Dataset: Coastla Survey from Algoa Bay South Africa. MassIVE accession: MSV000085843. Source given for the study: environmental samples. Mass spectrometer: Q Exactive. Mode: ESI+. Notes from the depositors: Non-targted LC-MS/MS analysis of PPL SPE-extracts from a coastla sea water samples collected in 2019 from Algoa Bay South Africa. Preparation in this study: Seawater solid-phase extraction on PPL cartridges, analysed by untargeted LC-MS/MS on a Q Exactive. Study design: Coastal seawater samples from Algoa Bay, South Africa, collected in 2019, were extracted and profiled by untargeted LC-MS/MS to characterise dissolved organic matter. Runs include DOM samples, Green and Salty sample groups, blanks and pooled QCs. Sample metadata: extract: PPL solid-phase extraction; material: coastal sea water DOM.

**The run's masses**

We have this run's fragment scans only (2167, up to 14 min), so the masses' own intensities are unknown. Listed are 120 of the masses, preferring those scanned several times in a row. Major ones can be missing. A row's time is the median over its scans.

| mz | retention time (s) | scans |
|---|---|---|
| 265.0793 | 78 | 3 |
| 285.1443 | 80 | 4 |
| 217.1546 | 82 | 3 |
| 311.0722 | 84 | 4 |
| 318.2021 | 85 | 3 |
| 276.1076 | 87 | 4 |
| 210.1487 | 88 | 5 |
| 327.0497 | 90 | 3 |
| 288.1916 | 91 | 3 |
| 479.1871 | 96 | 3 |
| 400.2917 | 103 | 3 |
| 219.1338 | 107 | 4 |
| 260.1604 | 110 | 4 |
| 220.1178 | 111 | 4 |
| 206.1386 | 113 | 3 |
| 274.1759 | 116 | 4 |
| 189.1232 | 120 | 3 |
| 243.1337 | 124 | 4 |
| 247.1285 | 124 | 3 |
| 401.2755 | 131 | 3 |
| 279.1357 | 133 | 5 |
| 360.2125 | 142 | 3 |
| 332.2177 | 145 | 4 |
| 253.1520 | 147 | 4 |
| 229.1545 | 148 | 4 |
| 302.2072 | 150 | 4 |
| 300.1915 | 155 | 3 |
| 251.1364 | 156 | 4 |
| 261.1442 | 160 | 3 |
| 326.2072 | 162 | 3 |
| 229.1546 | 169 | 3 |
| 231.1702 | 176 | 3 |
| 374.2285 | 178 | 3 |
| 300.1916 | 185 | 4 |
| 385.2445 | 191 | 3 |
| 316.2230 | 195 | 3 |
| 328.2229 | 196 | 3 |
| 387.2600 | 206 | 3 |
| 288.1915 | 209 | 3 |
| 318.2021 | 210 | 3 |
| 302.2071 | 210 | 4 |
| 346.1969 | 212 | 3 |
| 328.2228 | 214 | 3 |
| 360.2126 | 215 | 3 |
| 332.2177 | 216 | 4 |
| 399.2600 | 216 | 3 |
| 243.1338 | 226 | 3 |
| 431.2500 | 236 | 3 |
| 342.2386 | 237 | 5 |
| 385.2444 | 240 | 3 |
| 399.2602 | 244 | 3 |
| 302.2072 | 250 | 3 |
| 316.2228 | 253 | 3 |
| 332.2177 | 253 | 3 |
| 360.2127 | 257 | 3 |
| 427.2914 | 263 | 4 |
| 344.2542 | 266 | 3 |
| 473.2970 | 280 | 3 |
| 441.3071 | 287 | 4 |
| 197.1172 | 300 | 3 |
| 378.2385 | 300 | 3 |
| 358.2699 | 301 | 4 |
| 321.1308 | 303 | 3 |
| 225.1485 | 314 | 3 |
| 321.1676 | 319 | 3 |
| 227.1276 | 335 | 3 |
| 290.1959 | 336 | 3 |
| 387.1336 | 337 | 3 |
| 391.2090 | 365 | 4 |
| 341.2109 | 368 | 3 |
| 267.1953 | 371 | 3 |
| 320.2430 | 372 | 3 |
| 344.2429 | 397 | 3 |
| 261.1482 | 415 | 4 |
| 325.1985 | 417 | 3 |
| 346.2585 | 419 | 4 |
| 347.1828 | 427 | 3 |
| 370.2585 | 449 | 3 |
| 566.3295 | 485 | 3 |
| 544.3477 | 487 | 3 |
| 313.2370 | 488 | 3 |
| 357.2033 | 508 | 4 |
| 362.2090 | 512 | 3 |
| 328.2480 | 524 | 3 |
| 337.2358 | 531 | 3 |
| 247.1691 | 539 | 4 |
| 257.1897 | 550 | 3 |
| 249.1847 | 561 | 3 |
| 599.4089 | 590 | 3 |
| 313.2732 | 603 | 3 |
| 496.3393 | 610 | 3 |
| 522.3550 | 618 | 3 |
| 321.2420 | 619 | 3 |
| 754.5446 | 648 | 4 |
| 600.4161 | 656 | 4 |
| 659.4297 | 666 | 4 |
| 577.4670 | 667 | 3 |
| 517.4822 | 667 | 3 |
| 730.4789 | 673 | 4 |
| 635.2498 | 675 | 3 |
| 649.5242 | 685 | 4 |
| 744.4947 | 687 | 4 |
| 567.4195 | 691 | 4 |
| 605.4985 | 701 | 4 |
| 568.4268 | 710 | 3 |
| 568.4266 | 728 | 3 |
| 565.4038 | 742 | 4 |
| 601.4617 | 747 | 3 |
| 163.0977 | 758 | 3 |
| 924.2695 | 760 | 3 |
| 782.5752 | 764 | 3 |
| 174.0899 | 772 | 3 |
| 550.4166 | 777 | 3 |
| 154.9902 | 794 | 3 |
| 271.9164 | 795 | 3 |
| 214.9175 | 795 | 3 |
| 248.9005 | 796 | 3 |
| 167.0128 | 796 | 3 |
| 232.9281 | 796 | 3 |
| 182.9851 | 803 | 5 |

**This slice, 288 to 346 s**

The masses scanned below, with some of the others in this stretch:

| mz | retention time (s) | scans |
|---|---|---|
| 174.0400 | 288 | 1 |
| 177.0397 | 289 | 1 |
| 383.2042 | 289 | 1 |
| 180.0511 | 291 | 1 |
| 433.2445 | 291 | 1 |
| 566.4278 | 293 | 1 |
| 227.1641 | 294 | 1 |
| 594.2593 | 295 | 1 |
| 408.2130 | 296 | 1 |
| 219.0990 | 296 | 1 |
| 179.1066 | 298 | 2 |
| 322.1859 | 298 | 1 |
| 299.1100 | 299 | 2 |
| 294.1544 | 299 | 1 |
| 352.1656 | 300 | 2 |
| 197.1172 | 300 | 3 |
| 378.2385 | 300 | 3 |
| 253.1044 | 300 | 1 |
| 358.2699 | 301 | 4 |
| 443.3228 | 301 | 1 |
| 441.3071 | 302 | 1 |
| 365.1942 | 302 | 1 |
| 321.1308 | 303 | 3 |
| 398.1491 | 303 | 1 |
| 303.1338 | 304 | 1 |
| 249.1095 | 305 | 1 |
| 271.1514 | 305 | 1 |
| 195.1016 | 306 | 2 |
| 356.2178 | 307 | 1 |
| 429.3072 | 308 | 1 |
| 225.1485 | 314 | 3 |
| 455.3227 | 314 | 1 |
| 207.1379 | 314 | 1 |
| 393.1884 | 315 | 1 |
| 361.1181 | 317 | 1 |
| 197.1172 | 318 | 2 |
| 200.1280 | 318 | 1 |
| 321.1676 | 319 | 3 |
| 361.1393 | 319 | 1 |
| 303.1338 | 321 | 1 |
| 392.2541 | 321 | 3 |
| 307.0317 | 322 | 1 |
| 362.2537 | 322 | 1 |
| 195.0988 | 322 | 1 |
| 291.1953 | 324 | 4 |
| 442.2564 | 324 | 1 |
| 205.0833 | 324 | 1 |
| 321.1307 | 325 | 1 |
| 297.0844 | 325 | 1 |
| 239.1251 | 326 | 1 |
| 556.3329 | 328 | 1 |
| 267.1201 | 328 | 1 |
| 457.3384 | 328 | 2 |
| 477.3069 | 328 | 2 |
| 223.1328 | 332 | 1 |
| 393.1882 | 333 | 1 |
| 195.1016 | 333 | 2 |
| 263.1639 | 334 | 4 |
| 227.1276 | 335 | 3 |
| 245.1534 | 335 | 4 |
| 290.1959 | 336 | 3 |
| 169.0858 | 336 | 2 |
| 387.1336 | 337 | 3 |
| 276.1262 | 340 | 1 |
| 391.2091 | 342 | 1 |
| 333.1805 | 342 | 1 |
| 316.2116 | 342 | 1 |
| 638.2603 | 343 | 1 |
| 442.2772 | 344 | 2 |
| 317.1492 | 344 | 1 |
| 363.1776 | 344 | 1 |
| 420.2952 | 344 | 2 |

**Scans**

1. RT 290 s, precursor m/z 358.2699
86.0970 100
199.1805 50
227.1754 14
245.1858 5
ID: Ion C18H36N3O4+, likely [M+H]+ of C18H35N3O4; structure open. (p = 0.99).
Ranked candidates for C18H35N3O4 [M+H]+:
Leu-leu-leu, CC(C)CC(N)C(=O)NC(CC(C)C)C(=O)NC(CC(C)C)C(=O)O (15%)
Ile-Ile-Ile, CCC(C)C(N)C(=O)NC(C(=O)NC(C(=O)O)C(C)CC)C(C)CC (4%)
other (81%)

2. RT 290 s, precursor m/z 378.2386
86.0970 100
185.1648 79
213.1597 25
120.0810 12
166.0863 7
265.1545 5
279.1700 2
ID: Peaks explained: 185.1648 C10H21N2O+, 86.0970 C5H12N+. [M+H]+ of C20H31N3O4; a weak lead is Ile-Val-Phe, CCC(C)C(N)C(=O)NC(C(=O)NC(Cc1ccccc1)C(=O)O)C(C)C or something close to it. (p = 0.52). Class: Polypeptides.
Ranked candidates for C20H31N3O4 [M+H]+:
Ile-Val-Phe, CCC(C)C(N)C(=O)NC(C(=O)NC(Cc1ccccc1)C(=O)O)C(C)C (13%)
Leu-Val-Phe, CC(C)CC(N)C(=O)NC(C(=O)NC(Cc1ccccc1)C(=O)O)C(C)C (10%)
Val-Leu-Phe, CC(C)CC(NC(=O)C(N)C(C)C)C(=O)NC(Cc1ccccc1)C(=O)O (7%)
Val-Ile-Phe, CCC(C)C(NC(=O)C(N)C(C)C)C(=O)NC(Cc1ccccc1)C(=O)O (6%)
other (64%)

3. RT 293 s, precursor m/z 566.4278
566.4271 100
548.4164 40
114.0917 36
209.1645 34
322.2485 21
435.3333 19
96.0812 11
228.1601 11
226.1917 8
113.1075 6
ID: Fragment formulas: 548.4164 C30H54N5O4+, 322.2485 C18H32N3O2+, 209.1645 C12H21N2O+, 114.0917 C6H12NO+. Tentatively O=C1CCCCCNC(=O)CCCCCNC(=O)CCCCCNC(=O)CCCCCNC(=O)CCCCCN1 (C30H55N5O5, [M+H]+). (p = 0.57).
Ranked candidates for C30H55N5O5 [M+H]+:
O=C1CCCCCNC(=O)CCCCCNC(=O)CCCCCNC(=O)CCCCCNC(=O)CCCCCN1 (57%)
other (43%)

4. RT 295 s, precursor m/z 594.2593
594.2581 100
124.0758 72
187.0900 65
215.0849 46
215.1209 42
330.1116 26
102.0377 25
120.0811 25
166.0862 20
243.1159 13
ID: Low-mass fragments fit 124.0758 C7H10NO+, 120.0811 C8H10N+.

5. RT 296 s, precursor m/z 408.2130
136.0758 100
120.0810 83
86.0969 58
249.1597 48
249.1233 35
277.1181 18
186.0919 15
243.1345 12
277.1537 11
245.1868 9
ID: Ion C20H30N3O6+, likely [M+H]+ of C20H29N3O6; structure open. (p = 0.97). Class: Polypeptides.
Ranked candidates for C20H29N3O6 [M+H]+:
Glu-Leu-Phe, CC(C)CC(NC(=O)C(N)CCC(=O)O)C(=O)NC(Cc1ccccc1)C(=O)O (8%)
Glu-Ile-Phe, CCC(C)C(NC(=O)C(N)CCC(=O)O)C(=O)NC(Cc1ccccc1)C(=O)O (3%)
other (89%)

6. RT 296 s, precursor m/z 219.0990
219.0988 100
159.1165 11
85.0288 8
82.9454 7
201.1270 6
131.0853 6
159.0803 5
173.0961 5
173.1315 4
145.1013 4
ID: Low-mass fragments fit 85.0288 C4H5O2+.

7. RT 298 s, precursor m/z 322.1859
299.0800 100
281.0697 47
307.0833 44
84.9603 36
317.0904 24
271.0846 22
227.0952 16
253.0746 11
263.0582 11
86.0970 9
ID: Low-mass fragments fit 86.0970 C5H12N+.

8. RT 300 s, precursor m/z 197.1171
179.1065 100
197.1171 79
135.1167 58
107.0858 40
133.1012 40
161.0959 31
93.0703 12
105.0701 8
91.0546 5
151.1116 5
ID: C11H16O3, seen as [M+H]+. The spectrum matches Loliolide, CC1(C)CC(O)CC2(C)OC(=O)C=C12 (MSI level 2). Stereochemistry is not determined. Class: Organoheterocyclic compounds / Benzofurans.

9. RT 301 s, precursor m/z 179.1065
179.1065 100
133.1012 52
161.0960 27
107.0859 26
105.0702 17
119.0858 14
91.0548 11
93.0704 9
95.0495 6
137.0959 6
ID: Appears at about the same time as scan 8, and together they fit one molecule, C11H16O3, as [M+H]+ there and [M+H-H2O]+ here. So this ion is probably C11H15O2+.

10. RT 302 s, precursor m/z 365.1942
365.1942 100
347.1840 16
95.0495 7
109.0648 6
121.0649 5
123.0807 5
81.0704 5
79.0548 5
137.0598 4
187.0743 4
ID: Candidate ion formulas, none certain: C19H26N4NaO2+ 0.11. Mass differences fit H2O to 347.1840. Low-mass fragments fit 123.0807 C8H11O+, 121.0649 C8H9O+, 109.0648 C7H9O+, 95.0495 C6H7O+, 81.0704 C6H9+.

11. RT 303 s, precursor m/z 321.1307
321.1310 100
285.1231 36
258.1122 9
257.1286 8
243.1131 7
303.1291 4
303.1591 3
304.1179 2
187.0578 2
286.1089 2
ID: Tentative composition C15H22NaO6+. A better scan would help confirm this.

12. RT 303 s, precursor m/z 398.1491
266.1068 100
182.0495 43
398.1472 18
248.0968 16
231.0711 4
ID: Likely 2-Methylthioribosyl-trans-zeatin, CSc1nc(NCC=C(C)CO)c2ncn(C3OC(CO)C(O)C3O)c2n1 (C16H23N5O5S, [M+H]+). (p = 0.71).
Ranked candidates for C16H23N5O5S [M+H]+:
2-Methylthioribosyl-trans-zeatin, CSc1nc(NCC=C(C)CO)c2ncn(C3OC(CO)C(O)C3O)c2n1 (71%)
other (29%)

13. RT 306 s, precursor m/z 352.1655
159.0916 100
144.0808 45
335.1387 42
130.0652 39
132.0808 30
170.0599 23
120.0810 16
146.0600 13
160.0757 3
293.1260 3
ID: Neutral formula C20H21N3O3 ([M+H]+); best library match Trp-Phe, SMILES NC(Cc1c[nH]c2ccccc12)C(=O)NC(Cc1ccccc1)C(=O)O. No standard was run, so an isomer is possible. Belongs to Organic acids and derivatives > Carboxylic acids and derivatives.

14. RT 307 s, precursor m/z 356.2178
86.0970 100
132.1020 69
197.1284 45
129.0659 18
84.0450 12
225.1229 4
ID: Ion formula C17H30N3O5+; adduct and structure open. (p = 1.00)

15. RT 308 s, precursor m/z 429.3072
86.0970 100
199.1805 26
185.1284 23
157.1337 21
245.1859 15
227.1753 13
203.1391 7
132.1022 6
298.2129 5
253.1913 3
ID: Ion C21H41N4O5+, likely [M+H]+ of C21H40N4O5; structure open. (p = 0.98) Class: Polypeptides.

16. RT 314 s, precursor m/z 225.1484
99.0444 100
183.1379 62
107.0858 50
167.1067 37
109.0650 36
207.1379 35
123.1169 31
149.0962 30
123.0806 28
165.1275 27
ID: Ion formula C13H21O3+; adduct and structure open. (p = 1.00)

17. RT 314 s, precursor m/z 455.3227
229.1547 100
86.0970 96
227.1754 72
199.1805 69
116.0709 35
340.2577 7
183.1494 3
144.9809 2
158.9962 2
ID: Ion C23H43N4O5+, likely [M+H]+ of C23H42N4O5; structure open. (p = 0.99) Class: Polypeptides.

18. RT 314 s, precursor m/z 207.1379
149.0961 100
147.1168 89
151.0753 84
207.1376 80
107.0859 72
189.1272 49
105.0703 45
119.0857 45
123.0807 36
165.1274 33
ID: Ion formula C13H19O2+; adduct and structure open. (p = 1.00)

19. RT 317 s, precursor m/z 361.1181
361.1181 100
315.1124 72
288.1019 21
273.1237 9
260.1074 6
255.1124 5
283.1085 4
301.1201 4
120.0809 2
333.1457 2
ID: Ion C21H17N2O4+, likely [M+H]+ of C21H16N2O4; structure open. (p = 0.84)

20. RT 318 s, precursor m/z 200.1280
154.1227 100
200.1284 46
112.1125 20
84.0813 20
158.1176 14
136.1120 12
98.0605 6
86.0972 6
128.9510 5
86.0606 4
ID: Ion C10H18NO3+, likely [M+H]+ of C10H17NO3; structure open. (p = 0.92) Class: Carboxylic acids and derivatives.

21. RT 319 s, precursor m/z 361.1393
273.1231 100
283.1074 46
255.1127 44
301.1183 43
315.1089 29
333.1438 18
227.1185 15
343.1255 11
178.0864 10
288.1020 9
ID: Assigned product ions: 283.1074 C16H15N2O3+, 273.1231 C15H17N2O3+. Ion C18H21N2O6+, likely [M+H]+ of C18H20N2O6; structure open. (p = 0.94).
Ranked candidates for C18H20N2O6 [M+H]+:
CC1=C(CCC(=O)O)C(=Cc2[nH]c(C=O)c(C)c2CCC(=O)O)NC1=O (in silico) (9%)
Cc1c(-c2[nH]c(C=O)c(CCC(=O)O)c2C)[nH]c(C=O)c1CCC(=O)O (in silico) (3%)
Cc1c(C=O)[nH]c(-c2[nH]c(C=O)c(C)c2CCC(=O)O)c1CCC(=O)O (in silico) (3%)
other (85%)

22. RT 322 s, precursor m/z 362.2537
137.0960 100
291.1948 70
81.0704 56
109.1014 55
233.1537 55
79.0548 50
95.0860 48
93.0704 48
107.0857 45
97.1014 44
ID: Peaks explained: 137.0960 C9H13O+, 81.0704 C6H9+. [M+NH4]+ of C18H32O6; a weak lead is delta14-9-PhytoF, CCC(O)C=CC(O)C1CC(O)C(CCCCCCCC(=O)O)O1 or something close to it. (p = 0.55). Class: Fatty Acyls.
Ranked candidates for C18H32O6 [M+NH4]+:
delta14-9-PhytoF, CCC(O)C=CC(O)C1CC(O)C(CCCCCCCC(=O)O)O1 (7%)
delta14-10-PhytoF, CCC(O)C=CC1OC(C(O)CCCCCCCC(=O)O)CC1O (5%)
FA 18:2+4O, CCC(O)C1CC(O)C(C=CC(O)CCCCCCCC(=O)O)O1 (4%)
delta10-13-PhytoF, CCC1OC(C(O)C=CC(O)CCCCCCCC(=O)O)CC1O (3%)
other (81%)

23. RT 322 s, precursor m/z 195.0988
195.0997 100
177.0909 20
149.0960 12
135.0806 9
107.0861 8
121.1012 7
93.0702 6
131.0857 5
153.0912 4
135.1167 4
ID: Tentative composition C9H16NaO3+. (p = 0.59)

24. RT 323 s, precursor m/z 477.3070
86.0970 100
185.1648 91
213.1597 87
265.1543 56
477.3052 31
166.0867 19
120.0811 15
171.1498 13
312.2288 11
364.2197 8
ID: Ion C25H41N4O5+, likely [M+H]+ of C25H40N4O5; structure open. (p = 1.00). Class: Polypeptides.
Ranked candidates for C25H40N4O5 [M+H]+:
CC(C)CC(N)C(=O)NC(C(=O)NC(C(=O)NC(Cc1ccccc1)C(=O)O)C(C)C)C(C)C (in silico) (11%)
CCC(C)C(N)C(=O)NC(C(=O)NC(C(=O)NC(Cc1ccccc1)C(=O)O)C(C)C)C(C)C (in silico) (7%)
other (82%)

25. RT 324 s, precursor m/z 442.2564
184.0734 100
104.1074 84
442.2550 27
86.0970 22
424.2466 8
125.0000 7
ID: Fragments: 424.2466 C19H39NO7P+, 184.0734 C5H15NO4P+, 104.1074 C5H14NO+, 86.0970 C5H12N+. A weak lead: LPC 11:0;O, C19H40NO8P, [M+H]+. (p = 0.62)

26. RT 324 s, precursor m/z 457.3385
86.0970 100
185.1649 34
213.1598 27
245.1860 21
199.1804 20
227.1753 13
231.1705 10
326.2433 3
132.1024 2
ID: Assigned ions: 245.1860 C12H25N2O3+, 213.1598 C11H21N2O2+, 185.1649 C10H21N2O+, 86.0970 C5H12N+. Ion C23H45N4O5+, likely [M+H]+ of C23H44N4O5; structure open. (p = 0.98)

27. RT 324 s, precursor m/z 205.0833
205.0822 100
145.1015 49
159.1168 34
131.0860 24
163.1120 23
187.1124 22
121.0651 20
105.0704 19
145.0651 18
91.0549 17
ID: Low-mass fragments fit 121.0651 C8H9O+, 105.0704 C8H9+.

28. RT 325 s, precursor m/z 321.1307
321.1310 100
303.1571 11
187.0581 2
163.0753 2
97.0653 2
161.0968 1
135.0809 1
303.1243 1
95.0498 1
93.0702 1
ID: Assigned product ions: 187.0581 C6H12NaO5+, 163.0753 C10H11O2+, 97.0653 C6H9O+. Tentative composition C15H22NaO6+. (p = 0.81)

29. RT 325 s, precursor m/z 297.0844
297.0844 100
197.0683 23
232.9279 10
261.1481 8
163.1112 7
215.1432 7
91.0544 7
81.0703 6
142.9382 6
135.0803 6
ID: Low-mass fragments fit 135.0803 C9H11O+, 91.0544 C7H7+, 81.0703 C6H9+.

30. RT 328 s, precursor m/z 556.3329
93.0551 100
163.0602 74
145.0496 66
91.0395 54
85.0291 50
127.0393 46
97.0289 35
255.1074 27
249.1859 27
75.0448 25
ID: Ion C25H50NO12+, likely [M+NH4]+ of C25H46O12; structure open. (p = 0.98)

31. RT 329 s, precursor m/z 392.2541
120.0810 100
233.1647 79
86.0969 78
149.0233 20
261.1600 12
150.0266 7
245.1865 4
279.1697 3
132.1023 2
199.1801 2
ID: Fragment formulas: 261.1600 C15H21N2O2+, 233.1647 C14H21N2O+, 149.0233 C8H5O3+, 120.0810 C8H10N+, 86.0969 C5H12N+. [M+H]+ of C21H33N3O4; a weak lead is Phe-Leu-Ile, CCC(C)C(NC(=O)C(CC(C)C)NC(=O)C(N)Cc1ccccc1)C(=O)O or something close to it. (p = 0.52) Class: Polypeptides.

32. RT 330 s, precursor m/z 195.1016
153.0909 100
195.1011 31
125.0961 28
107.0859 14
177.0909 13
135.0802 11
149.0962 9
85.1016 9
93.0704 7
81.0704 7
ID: Assigned product ions: 177.0909 C11H13O2+, 153.0909 C9H13O2+, 125.0961 C8H13O+, 107.0859 C8H11+. Ion formula C11H15O3+; adduct and structure open. (p = 1.00)

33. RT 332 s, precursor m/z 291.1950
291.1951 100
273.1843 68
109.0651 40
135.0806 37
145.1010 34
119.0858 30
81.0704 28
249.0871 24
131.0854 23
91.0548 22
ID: Fragment formulas: 273.1843 C18H25O2+, 109.0651 C7H9O+. Ion formula C18H27O3+; adduct and structure open. (p = 1.00)

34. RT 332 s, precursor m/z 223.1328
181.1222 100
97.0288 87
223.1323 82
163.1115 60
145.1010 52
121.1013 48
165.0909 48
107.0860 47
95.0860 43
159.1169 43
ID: Ion formula C13H19O3+; adduct and structure open. (p = 1.00)

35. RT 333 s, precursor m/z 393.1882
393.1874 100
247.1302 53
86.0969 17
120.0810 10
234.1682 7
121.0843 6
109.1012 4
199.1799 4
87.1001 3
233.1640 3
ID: Mass differences fit C6H10O4 to 247.1302. Low-mass fragments fit 120.0810 C8H10N+, 109.1012 C8H13+, 86.0969 C5H12N+.

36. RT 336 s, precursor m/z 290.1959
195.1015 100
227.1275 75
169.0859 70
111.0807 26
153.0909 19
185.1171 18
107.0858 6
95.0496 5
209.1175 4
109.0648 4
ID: Peaks explained: 227.1275 C12H19O4+, 195.1015 C11H15O3+, 185.1171 C10H17O3+, 153.0909 C9H13O2+, 111.0807 C7H11O+, 107.0858 C8H11+. Ion C14H28NO5+, likely [M+NH4]+ of C14H24O5; structure open. (p = 0.99)

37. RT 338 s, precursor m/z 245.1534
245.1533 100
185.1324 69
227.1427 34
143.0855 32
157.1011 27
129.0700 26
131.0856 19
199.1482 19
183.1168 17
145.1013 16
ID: Mass differences fit H2O to 227.1427, CH2O2 to 199.1482, C2H4O2 to 185.1324. Low-mass fragments fit 157.1011 C12H13+, 145.1013 C11H13+, 143.0855 C11H11+, 131.0856 C10H11+, 129.0700 C10H9+.

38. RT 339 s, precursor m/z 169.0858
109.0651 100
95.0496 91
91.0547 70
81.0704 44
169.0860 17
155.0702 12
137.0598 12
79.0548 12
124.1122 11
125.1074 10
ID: Ion formula C9H13O3+; adduct and structure open. (p = 1.00)

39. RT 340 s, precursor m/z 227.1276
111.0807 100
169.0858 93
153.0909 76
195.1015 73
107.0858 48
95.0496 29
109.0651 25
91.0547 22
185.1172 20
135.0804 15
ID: Assigned product ions: 169.0858 C9H13O3+, 111.0807 C7H11O+. Ion formula C12H19O4+; adduct and structure open. (p = 1.00) Class: Keto acids and derivatives.

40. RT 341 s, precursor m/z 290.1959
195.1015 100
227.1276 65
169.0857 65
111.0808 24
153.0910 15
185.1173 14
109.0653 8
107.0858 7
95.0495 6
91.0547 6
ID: Ion C14H28NO5+, likely [M+NH4]+ of C14H24O5; structure open. (p = 0.98)

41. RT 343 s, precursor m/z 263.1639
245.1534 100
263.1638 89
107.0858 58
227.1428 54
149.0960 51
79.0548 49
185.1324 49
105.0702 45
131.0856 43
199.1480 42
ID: Ion formula C16H23O3+; adduct and structure open. (p = 1.00)

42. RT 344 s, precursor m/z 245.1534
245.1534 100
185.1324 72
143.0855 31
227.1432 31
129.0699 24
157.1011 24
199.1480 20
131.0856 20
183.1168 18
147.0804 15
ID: Ion formula C16H21O2+; adduct and structure open. (p = 1.00)

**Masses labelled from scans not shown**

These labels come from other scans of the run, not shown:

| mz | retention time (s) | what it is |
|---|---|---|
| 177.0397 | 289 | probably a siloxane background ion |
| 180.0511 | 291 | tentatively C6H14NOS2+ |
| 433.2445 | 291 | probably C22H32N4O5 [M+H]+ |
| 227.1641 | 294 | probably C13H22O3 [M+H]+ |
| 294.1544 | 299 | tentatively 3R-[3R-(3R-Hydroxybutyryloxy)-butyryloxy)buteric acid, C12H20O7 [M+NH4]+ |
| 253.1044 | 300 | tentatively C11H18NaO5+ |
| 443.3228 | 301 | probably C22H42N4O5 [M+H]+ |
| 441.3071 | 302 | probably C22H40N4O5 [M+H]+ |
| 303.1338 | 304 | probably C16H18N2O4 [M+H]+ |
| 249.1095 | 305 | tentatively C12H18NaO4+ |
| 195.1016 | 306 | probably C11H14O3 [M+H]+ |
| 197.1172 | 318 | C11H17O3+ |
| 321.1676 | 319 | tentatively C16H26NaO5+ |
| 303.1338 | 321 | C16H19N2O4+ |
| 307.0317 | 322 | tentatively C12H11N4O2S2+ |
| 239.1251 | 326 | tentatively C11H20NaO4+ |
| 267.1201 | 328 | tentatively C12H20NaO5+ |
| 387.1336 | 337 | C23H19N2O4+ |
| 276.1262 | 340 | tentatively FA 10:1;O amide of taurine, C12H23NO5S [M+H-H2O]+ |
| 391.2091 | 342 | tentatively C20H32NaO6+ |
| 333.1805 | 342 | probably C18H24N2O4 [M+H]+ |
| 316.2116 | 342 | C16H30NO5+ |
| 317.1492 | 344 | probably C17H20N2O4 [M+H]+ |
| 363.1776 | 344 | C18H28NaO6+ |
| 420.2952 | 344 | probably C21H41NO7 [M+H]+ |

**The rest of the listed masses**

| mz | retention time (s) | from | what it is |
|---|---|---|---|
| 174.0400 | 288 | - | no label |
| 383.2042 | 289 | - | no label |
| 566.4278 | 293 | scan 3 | tentatively O=C1CCCCCNC(=O)CCCCCNC(=O)CCCCCNC(=O)CCCCCNC(=O)CCCCCN1, C30H55N5O5 [M+H]+, usually a lab contaminant |
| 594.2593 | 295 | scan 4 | no label |
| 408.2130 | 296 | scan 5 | probably C20H29N3O6 [M+H]+ |
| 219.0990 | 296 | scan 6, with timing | probably [M+Na]+ of the molecule that gives 197.1172 (putatively Loliolide) |
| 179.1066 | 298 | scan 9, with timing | probably [M+H-H2O]+ of the molecule that gives 197.1172 (putatively Loliolide) |
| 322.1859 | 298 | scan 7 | no label |
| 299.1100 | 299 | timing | probably [M+Na]+ of the molecule that gives 294.1544 (C12H20O7) |
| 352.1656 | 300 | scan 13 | putatively Trp-Phe, C20H21N3O3 [M+H]+ |
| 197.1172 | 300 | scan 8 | putatively Loliolide, C11H16O3 [M+H]+ |
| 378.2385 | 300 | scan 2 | tentatively Ile-Val-Phe or an isomer, C20H31N3O4 [M+H]+ |
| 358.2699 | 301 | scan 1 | probably C18H35N3O4 [M+H]+ |
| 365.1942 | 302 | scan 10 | no label |
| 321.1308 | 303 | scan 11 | tentatively C15H22NaO6+ |
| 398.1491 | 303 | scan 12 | likely 2-Methylthioribosyl-trans-zeatin, C16H23N5O5S [M+H]+ |
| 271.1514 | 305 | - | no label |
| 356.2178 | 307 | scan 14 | C17H30N3O5+ |
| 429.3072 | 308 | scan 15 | probably C21H40N4O5 [M+H]+ |
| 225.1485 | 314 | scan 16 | C13H21O3+ |
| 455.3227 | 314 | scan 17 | probably C23H42N4O5 [M+H]+ |
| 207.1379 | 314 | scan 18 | C13H19O2+ |
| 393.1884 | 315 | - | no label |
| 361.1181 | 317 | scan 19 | probably C21H16N2O4 [M+H]+ |
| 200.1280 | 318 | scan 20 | probably C10H17NO3 [M+H]+ |
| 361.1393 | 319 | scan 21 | probably C18H20N2O6 [M+H]+ |
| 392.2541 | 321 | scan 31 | tentatively Phe-Leu-Ile or an isomer, C21H33N3O4 [M+H]+ |
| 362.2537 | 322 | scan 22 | tentatively delta14-9-PhytoF or an isomer, C18H32O6 [M+NH4]+ |
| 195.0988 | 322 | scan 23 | tentatively C9H16NaO3+ |
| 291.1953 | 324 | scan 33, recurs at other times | C18H27O3+ (perhaps background, or a peak's tail) |
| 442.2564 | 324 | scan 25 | tentatively LPC 11:0;O, C19H40NO8P [M+H]+ |
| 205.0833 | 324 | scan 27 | no label |
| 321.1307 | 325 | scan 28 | tentatively C15H22NaO6+ |
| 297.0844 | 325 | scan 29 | no label |
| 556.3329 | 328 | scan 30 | probably C25H46O12 [M+NH4]+ |
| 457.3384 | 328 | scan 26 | probably C23H44N4O5 [M+H]+ |
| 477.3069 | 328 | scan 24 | probably C25H40N4O5 [M+H]+ |
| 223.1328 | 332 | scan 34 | C13H19O3+ |
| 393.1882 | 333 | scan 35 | no label |
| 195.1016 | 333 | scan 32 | C11H15O3+ |
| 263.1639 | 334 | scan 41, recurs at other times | C16H23O3+ (perhaps background, or a peak's tail) |
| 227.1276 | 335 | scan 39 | C12H19O4+ |
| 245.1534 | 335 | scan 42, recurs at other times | C16H21O2+ (perhaps background, or a peak's tail) |
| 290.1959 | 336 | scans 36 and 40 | probably C14H24O5 [M+NH4]+ |
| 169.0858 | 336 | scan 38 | C9H13O3+ |
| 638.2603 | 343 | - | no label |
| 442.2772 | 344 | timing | probably [M+Na]+ of the molecule that gives 420.2952 (C21H41NO7) |

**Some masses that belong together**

- At 299 s, 2 masses probably come from one molecule, tentatively 3R-[3R-(3R-Hydroxybutyryloxy)-butyryloxy)buteric acid (C12H20O7): 294.1544 [M+NH4]+ and 299.1100 [M+Na]+.
- At 300 s, 3 masses probably come from one molecule, putatively Loliolide (C11H16O3): 197.1172 [M+H]+, 219.0990 [M+Na]+ and 179.1066 [M+H-H2O]+.
- At 344 s, 2 masses probably come from one molecule, C21H41NO7: 420.2952 [M+H]+ and 442.2772 [M+Na]+.